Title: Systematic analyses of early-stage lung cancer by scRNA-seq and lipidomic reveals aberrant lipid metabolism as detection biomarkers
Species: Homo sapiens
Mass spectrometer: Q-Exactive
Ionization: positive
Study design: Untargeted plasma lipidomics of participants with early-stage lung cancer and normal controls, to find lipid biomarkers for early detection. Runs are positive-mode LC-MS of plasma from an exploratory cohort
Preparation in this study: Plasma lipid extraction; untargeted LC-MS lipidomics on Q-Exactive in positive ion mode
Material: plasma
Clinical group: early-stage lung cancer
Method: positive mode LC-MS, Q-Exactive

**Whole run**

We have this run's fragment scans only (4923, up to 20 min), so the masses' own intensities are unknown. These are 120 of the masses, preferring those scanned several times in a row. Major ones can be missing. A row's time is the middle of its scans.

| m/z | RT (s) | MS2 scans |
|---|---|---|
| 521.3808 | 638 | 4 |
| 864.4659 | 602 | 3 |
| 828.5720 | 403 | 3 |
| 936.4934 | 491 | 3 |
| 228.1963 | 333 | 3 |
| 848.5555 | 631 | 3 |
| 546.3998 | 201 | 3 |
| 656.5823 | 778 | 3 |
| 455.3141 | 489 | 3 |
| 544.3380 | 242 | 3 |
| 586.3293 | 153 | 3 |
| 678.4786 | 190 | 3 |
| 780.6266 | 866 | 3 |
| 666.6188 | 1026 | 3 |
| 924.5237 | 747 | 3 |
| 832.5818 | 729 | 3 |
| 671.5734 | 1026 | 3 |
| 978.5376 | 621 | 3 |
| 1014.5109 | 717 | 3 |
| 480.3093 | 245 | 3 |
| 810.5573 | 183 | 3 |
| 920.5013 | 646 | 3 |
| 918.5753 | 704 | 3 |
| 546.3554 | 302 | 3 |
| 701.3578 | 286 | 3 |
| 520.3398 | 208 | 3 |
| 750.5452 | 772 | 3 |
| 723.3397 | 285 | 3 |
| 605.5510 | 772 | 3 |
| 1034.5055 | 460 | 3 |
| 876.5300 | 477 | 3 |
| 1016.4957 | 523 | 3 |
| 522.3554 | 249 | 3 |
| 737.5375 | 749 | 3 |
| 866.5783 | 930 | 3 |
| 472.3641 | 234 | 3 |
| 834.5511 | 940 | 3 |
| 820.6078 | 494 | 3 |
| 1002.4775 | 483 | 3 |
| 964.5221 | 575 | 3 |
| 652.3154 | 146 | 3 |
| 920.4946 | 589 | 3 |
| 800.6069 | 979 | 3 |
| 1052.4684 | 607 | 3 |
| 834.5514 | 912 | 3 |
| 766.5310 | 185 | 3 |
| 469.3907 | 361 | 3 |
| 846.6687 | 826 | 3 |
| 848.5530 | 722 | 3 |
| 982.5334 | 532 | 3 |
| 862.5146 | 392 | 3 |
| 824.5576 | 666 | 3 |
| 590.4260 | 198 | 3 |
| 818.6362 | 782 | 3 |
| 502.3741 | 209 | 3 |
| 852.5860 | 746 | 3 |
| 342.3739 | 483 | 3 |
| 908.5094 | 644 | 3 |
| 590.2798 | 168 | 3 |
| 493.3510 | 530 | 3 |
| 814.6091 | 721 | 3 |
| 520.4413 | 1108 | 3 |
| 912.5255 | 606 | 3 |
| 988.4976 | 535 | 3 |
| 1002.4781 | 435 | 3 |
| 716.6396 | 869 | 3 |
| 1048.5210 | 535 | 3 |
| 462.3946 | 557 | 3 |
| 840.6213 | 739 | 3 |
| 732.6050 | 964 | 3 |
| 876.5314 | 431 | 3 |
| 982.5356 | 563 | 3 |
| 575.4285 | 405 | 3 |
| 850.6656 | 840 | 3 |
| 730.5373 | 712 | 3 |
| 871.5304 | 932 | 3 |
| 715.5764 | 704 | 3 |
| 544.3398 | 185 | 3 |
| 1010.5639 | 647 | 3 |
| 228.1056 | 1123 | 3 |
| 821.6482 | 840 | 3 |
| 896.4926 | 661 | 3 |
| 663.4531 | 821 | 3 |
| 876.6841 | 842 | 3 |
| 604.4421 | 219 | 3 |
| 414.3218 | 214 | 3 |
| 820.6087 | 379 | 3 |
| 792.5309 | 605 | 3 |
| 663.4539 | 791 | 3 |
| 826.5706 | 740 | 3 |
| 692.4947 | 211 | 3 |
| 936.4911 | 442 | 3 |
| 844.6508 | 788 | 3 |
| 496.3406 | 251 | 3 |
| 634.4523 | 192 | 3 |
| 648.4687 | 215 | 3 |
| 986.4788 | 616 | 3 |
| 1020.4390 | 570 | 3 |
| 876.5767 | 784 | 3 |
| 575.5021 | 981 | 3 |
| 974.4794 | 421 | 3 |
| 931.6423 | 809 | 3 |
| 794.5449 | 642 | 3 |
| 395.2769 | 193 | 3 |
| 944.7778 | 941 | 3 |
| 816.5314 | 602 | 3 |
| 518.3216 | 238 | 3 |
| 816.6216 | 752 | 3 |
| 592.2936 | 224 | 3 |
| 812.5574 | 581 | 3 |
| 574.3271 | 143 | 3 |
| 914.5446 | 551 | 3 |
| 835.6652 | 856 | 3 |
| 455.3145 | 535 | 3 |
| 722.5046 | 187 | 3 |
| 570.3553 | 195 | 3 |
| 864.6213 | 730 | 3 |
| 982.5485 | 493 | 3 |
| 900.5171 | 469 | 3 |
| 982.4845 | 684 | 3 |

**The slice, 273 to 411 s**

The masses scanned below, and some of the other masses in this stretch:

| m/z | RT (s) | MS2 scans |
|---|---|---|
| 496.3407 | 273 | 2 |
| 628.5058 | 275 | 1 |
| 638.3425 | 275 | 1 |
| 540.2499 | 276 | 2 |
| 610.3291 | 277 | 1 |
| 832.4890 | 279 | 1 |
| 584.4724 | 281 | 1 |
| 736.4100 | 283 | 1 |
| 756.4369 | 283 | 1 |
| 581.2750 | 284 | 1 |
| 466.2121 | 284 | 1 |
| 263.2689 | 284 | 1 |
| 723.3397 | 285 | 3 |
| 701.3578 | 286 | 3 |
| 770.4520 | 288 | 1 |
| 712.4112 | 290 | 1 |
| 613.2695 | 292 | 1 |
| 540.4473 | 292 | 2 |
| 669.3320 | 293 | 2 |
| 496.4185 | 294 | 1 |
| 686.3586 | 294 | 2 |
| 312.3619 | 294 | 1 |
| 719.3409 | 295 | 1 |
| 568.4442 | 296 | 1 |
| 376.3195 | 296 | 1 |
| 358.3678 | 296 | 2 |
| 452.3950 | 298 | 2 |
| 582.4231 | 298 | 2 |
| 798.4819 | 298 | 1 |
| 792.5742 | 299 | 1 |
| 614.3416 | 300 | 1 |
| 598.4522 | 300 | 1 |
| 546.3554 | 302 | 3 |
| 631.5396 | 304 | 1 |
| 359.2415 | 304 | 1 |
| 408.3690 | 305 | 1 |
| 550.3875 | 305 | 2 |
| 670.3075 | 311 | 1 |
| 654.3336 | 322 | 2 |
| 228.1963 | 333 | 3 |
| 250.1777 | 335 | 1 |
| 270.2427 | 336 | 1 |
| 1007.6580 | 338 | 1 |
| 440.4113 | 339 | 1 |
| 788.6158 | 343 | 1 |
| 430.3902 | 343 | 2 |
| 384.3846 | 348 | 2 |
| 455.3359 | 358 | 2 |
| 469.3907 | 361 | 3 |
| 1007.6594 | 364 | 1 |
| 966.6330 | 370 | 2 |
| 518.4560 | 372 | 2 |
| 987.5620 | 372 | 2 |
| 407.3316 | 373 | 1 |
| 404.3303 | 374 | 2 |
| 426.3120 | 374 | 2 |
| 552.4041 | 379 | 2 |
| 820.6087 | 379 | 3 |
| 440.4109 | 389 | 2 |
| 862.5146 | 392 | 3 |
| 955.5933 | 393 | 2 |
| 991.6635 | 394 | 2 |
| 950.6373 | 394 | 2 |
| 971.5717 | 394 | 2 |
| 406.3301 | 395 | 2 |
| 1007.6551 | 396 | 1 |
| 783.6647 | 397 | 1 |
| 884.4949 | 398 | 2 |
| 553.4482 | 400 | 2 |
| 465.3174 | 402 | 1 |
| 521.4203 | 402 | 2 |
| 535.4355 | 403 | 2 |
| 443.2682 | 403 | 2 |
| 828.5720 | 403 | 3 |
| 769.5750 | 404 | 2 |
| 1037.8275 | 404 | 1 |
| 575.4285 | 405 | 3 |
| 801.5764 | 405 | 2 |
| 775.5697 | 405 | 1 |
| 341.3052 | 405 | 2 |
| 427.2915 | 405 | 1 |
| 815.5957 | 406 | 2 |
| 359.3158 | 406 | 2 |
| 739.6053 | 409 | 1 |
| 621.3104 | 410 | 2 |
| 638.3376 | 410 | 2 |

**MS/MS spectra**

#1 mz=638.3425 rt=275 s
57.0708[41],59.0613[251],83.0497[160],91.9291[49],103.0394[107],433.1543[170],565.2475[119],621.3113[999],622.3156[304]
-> Small ions: 103.0394 C4H7O3+, 59.0613 C2H7N2+. No formula scored well. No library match.

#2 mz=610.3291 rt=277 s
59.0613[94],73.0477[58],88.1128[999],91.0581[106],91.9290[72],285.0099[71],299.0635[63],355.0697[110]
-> Small ions: 88.1128 C5H14N+, 59.0613 C2H7N2+. No formula scored well. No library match.

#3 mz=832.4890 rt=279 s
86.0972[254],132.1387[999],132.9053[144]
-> Small ions: 132.1387 C7H18NO+, 86.0972 C5H12N+. No formula scored well. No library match.

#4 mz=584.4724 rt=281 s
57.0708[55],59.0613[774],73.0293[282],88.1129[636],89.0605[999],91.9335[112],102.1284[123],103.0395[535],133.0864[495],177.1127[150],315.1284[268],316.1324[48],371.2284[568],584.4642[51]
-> Ion formula C30H66NO9+; adduct and structure open. Likely class: Organooxygen compounds. This scan alone may not settle the call.
Peak formulas, by exact mass:
57.0708 C4H9+
73.0293 C3H5O2+
89.0605 C4H9O2+
103.0395 C4H7O3+
133.0864 C6H13O3+
177.1127 C8H17O4+
371.2284 C16H35O9+

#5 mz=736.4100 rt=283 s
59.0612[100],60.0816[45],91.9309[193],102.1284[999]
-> Small ions: 102.1284 C6H16N+, 59.0612 C2H7N2+. No formula scored well. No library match.

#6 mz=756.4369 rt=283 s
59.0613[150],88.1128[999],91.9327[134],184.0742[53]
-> Small ions: 88.1128 C5H14N+, 59.0613 C2H7N2+. No formula scored well. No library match.

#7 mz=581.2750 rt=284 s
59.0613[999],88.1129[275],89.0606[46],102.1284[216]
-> Small ions: 102.1284 C6H16N+, 88.1129 C5H14N+, 59.0613 C2H7N2+. No formula scored well. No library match.

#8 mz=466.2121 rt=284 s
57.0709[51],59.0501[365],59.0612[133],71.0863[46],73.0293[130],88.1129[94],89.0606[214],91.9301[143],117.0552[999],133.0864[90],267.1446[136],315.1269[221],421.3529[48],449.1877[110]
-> Mass differences fit NH3 to 449.1877. Small ions: 117.0552 C5H9O3+, 89.0606 C4H9O2+, 88.1129 C5H14N+, 73.0293 C3H5O2+, 59.0612 C2H7N2+, 59.0501 C3H7O+, 57.0709 C4H9+. Possible markers: 89.0606 (polyethylene glycol unit). Tentative formulas, best first: C21H32N5O5S+, score 0.20; C22H33N3O6P+, score 0.11. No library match.

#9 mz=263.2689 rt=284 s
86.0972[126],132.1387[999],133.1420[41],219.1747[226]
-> Ion formula probably C14H35N2O2+.
Peak formulas, by exact mass:
86.0972 C5H12N+
132.1387 C7H18NO+ loss of C7H17NO

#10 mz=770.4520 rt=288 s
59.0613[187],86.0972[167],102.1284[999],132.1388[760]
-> Small ions: 132.1388 C7H18NO+, 102.1284 C6H16N+, 86.0972 C5H12N+, 59.0613 C2H7N2+. Possible markers: 86.0972 (leucine or isoleucine immonium). No formula scored well. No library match.

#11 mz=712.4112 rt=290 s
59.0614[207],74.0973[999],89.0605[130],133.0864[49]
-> Small ions: 89.0605 C4H9O2+, 74.0973 C4H12N+, 59.0614 C2H7N2+. No formula scored well. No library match.

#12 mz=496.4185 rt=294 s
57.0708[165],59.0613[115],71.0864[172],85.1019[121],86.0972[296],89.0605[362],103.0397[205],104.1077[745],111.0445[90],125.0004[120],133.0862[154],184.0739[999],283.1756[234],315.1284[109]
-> Small ions: 104.1077 C5H14NO+, 103.0397 C4H7O3+, 89.0605 C4H9O2+, 86.0972 C5H12N+, 85.1019 C6H13+, 71.0864 C5H11+, 59.0613 C2H7N2+, 57.0708 C4H9+. Possible markers: 104.1077 (choline), 89.0605 (polyethylene glycol unit). No formula scored well. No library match.

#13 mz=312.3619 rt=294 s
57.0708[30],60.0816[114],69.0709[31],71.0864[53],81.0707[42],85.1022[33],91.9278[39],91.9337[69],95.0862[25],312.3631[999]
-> Ion formula probably C21H46N+.
Candidates for C21H46N [M]+, with the chance of each:
trimethyl(octadecyl)azanium, CCCCCCCCCCCCCCCCCC[N+](C)(C)C (46%)
none of these (54%)
Peak formulas, by exact mass:
57.0708 C4H9+
60.0816 C3H10N+
69.0709 C5H9+
71.0864 C5H11+
85.1022 C6H13+
312.3631 C21H46N+ precursor

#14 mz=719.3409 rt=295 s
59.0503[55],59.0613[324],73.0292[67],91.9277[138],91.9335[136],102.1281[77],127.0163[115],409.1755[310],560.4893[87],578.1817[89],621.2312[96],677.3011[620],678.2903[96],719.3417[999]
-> Mass differences fit C3H6 to 677.3011. Small ions: 102.1281 C6H16N+, 73.0292 C3H5O2+, 59.0613 C2H7N2+, 59.0503 C3H7O+. No formula scored well. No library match.

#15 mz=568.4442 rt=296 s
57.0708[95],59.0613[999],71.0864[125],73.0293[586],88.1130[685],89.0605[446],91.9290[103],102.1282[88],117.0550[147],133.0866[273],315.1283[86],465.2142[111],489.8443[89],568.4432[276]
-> Small ions: 117.0550 C5H9O3+, 102.1282 C6H16N+, 89.0605 C4H9O2+, 88.1130 C5H14N+, 73.0293 C3H5O2+, 71.0864 C5H11+, 59.0613 C2H7N2+, 57.0708 C4H9+. Possible markers: 89.0605 (polyethylene glycol unit). No formula scored well. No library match.

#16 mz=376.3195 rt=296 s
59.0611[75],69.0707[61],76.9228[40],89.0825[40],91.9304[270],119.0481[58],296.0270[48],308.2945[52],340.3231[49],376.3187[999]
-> Small ions: 69.0707 C5H9+, 59.0611 C2H7N2+. No formula scored well. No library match.

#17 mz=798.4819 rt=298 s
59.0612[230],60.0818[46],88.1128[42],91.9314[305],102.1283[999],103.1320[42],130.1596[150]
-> Small ions: 130.1596 C8H20N+, 102.1283 C6H16N+, 59.0612 C2H7N2+. No formula scored well. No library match.

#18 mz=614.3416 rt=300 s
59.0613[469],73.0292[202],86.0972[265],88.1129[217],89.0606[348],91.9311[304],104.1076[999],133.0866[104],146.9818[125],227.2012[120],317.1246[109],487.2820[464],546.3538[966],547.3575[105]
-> Small ions: 104.1076 C5H14NO+, 89.0606 C4H9O2+, 88.1129 C5H14N+, 86.0972 C5H12N+, 73.0292 C3H5O2+, 59.0613 C2H7N2+. Possible markers: 104.1076 (choline), 89.0606 (polyethylene glycol unit), 86.0972 (leucine or isoleucine immonium). No formula scored well. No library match.

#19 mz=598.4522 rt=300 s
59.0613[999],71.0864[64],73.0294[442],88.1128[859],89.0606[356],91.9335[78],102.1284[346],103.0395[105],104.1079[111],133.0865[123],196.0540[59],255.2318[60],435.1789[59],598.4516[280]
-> Ion formula probably C30H64NO10+. This spectrum alone may not be enough to confirm it.
Peak formulas, by exact mass:
71.0864 C5H11+
73.0294 C3H5O2+
89.0606 C4H9O2+
103.0395 C4H7O3+
133.0865 C6H13O3+
255.2318 C16H31O2+
598.4516 C30H64NO10+ precursor

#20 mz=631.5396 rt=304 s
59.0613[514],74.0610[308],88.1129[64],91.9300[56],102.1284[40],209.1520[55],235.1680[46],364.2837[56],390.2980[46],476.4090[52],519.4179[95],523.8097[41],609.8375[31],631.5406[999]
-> Small ions: 102.1284 C6H16N+, 88.1129 C5H14N+, 74.0610 C3H8NO+, 59.0613 C2H7N2+. No formula scored well. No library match.

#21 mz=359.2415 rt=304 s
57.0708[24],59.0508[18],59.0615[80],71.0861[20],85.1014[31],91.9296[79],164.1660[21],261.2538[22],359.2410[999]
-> Ion formula C17H36NaO6+; adduct and structure open. Another ion of the same compound would help confirm this.

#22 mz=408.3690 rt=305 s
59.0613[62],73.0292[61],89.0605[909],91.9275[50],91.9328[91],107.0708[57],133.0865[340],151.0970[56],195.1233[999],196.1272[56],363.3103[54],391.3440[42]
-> [M+NH4]+ of C22H46O5; a weak lead is 2-[2-[2-(2-tetradecoxyethoxy)ethoxy]ethoxy]ethanol, CCCCCCCCCCCCCCOCCOCCOCCOCCO or something close to it. Likely class: Organooxygen compounds.
Peak formulas, by exact mass:
73.0292 C3H5O2+
107.0708 C4H11O3+
151.0970 C6H15O4+
195.1233 C8H19O5+
363.3103 C20H43O5+ loss of C2H7N
391.3440 C22H47O5+ loss of NH3

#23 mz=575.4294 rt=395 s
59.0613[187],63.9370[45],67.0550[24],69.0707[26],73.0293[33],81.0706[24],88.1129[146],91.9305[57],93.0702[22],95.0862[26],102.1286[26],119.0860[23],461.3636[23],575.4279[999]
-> Small ions: 119.0860 C9H11+, 102.1286 C6H16N+, 95.0862 C7H11+, 93.0702 C7H9+, 88.1129 C5H14N+, 81.0706 C6H9+, 73.0293 C3H5O2+, 69.0707 C5H9+, 67.0550 C5H7+, 59.0613 C2H7N2+. No formula scored well. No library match.

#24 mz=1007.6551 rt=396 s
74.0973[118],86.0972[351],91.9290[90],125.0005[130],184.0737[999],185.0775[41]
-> Small ions: 86.0972 C5H12N+, 74.0973 C4H12N+. No formula scored well. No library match.

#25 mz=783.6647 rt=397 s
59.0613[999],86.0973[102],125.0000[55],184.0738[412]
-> Small ions: 86.0973 C5H12N+, 59.0613 C2H7N2+. No formula scored well. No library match.

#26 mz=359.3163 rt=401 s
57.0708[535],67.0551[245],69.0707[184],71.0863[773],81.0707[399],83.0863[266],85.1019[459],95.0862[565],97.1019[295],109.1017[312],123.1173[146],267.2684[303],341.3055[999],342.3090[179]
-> C21H42O4, seen as [M+H]+: MG 18:0. (monoacylglycerol).
Peak formulas, by exact mass:
57.0708 C4H9+
67.0551 C5H7+
69.0707 C5H9+
71.0863 C5H11+
81.0707 C6H9+
83.0863 C6H11+
85.1019 C6H13+
95.0862 C7H11+
97.1019 C7H13+
109.1017 C8H13+
123.1173 C9H15+
267.2684 C18H35O+ loss of C3H8O3
341.3055 C21H41O3+ loss of H2O

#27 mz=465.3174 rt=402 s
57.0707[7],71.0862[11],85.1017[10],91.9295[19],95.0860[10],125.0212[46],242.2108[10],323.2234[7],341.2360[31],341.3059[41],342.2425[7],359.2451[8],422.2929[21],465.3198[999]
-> Ion formula probably C25H46NaO6+.
Peak formulas, by exact mass:
57.0707 C4H9+
71.0862 C5H11+
85.1017 C6H13+
95.0860 C7H11+
125.0212 C4H6NaO3+
341.2360 C19H33O5+ loss of C6H13NaO
341.3059 C21H41O3+ loss of C4H5NaO3
465.3198 C25H46NaO6+ precursor

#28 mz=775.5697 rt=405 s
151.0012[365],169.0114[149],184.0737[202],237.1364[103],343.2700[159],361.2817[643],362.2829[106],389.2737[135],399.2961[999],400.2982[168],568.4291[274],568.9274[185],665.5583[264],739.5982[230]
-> Mass differences fit HCl to 739.5982. No formula scored well. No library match.

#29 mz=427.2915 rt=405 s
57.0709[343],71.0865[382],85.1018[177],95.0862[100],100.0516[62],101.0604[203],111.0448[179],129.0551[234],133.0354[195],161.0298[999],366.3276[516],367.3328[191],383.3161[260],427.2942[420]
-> Small ions: 95.0862 C7H11+, 85.1018 C6H13+, 71.0865 C5H11+, 57.0709 C4H9+. No formula scored well. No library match.

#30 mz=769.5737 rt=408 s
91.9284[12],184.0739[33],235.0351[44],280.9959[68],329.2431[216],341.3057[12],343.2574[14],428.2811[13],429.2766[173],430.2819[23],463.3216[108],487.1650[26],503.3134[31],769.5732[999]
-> Tentatively the lipid PA 39:0 (C42H83O8P, [M+Na]+). Another ion of the same compound would help confirm this.
Peak formulas, by exact mass:
235.0351 C6H13NaO6P+
341.3057 C21H41O3+
769.5732 C42H83NaO8P+ precursor

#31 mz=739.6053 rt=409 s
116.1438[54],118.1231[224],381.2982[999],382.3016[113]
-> Elutes with scan 26, and the two masses fit one molecule, C21H42O4, as [M+H]+ there and [2M+Na]+ here. So this ion is probably C42H84NaO8+.
Peak formulas, by exact mass:
381.2982 C21H42NaO4+

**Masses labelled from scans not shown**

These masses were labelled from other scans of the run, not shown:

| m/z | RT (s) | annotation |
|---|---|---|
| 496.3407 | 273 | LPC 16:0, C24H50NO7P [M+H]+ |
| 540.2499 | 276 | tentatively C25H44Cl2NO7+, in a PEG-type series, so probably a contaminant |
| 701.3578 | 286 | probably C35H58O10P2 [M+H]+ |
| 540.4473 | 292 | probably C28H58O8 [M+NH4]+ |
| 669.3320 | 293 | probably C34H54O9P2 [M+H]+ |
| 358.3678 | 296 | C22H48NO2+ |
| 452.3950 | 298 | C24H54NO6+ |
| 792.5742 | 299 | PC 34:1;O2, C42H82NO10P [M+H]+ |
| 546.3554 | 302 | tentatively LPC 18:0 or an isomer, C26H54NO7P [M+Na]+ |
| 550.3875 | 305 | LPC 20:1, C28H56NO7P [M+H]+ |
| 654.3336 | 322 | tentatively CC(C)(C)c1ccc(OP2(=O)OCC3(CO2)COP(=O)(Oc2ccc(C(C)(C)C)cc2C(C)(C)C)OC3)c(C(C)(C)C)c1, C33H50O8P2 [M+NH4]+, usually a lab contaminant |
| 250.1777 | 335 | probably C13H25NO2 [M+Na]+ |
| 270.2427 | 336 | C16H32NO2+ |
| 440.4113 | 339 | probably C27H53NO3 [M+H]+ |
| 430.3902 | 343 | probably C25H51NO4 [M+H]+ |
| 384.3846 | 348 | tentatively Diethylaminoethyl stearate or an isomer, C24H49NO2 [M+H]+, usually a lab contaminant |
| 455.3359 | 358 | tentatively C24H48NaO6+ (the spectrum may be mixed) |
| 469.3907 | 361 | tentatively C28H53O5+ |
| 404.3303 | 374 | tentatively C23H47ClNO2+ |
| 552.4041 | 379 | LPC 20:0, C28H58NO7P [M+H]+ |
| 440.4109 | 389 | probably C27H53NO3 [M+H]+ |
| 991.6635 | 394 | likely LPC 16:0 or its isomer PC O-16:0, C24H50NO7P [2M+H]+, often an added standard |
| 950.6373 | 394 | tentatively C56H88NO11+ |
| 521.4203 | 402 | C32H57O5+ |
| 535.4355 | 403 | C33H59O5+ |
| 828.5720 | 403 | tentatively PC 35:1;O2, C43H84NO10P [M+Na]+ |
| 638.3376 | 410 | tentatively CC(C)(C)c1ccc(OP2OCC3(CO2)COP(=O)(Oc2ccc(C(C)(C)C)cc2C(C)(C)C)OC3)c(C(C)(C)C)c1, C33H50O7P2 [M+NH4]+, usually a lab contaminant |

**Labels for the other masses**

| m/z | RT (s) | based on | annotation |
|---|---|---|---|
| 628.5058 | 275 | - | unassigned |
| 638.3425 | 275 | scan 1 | unassigned |
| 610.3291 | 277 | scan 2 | unassigned |
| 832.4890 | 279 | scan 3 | unassigned |
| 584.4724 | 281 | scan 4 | probably C30H66NO9+ |
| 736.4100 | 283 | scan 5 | unassigned |
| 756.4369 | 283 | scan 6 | unassigned |
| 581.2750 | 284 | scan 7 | unassigned |
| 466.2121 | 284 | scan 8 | unassigned |
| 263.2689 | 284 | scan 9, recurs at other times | tentatively C14H35N2O2+ (perhaps background, or a peak's tail) |
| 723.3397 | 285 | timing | probably [M+Na]+ of the molecule that gives 701.3578 (C35H58O10P2) |
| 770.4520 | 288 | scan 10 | unassigned |
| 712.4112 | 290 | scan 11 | unassigned |
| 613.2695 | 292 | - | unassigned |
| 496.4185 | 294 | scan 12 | unassigned |
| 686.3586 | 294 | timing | probably [M+NH4]+ of the molecule that gives 669.3320 (C34H54O9P2) |
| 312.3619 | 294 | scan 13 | tentatively C21H46N+ |
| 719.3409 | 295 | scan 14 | unassigned |
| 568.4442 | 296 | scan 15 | unassigned |
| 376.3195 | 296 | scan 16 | unassigned |
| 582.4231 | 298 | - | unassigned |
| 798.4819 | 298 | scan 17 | unassigned |
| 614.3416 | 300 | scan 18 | unassigned |
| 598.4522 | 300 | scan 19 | tentatively C30H64NO10+ |
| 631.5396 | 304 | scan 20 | unassigned |
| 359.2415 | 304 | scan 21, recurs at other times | probably C17H36NaO6+ (perhaps background, or a peak's tail) |
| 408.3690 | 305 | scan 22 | tentatively 2-[2-[2-(2-tetradecoxyethoxy)ethoxy]ethoxy]ethanol or an isomer, C22H46O5 [M+NH4]+, usually a lab contaminant |
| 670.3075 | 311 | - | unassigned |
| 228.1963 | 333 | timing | probably [M+H]+ of the molecule that gives 250.1777 (C13H25NO2) |
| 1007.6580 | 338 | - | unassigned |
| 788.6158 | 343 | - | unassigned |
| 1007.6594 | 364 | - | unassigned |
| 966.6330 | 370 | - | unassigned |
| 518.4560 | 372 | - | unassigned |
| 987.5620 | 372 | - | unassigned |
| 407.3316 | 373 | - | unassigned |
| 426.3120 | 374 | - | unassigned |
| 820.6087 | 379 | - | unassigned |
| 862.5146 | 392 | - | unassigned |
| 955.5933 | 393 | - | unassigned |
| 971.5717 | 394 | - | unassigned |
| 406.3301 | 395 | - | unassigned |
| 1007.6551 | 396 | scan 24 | unassigned |
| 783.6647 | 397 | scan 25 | unassigned |
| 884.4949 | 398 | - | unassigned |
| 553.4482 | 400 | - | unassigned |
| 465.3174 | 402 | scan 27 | tentatively C25H46NaO6+ |
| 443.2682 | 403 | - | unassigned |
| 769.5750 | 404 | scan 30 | tentatively PA 39:0, C42H83O8P [M+Na]+ |
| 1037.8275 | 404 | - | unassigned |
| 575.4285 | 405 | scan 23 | unassigned |
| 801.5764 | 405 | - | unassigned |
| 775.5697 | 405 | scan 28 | unassigned |
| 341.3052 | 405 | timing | probably [M+H-H2O]+ of the molecule that gives 359.3158 (putatively MG 18:0) |
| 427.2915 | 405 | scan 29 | unassigned |
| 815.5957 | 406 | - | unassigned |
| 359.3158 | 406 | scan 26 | putatively MG 18:0, C21H42O4 [M+H]+ |
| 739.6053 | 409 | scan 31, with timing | probably [2M+Na]+ of the molecule that gives 359.3158 (putatively MG 18:0) |
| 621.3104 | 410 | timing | probably [M+H]+ of the molecule that gives 638.3376 (C33H50O7P2), usually a lab contaminant |

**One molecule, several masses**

- At 286 s, 2 masses probably come from one molecule, C35H58O10P2: 701.3578 [M+H]+ and 723.3397 [M+Na]+.
- At 293 s, 2 masses probably come from one molecule, C34H54O9P2: 669.3320 [M+H]+ and 686.3586 [M+NH4]+.
- At 335 s, 2 masses probably come from one molecule, C13H25NO2: 250.1777 [M+Na]+ and 228.1963 [M+H]+.
- At 406 s, 3 masses probably come from one molecule, putatively MG 18:0 (C21H42O4): 359.3158 [M+H]+, 341.3052 [M+H-H2O]+ and 739.6053 [2M+Na]+.
- At 410 s, 2 masses probably come from one molecule, tentatively CC(C)(C)c1ccc(OP2OCC3(CO2)COP(=O)(Oc2ccc(C(C)(C)C)cc2C(C)(C)C)OC3)c(C(C)(C)C)c1 (C33H50O7P2), usually a lab contaminant: 638.3376 [M+NH4]+ and 621.3104 [M+H]+.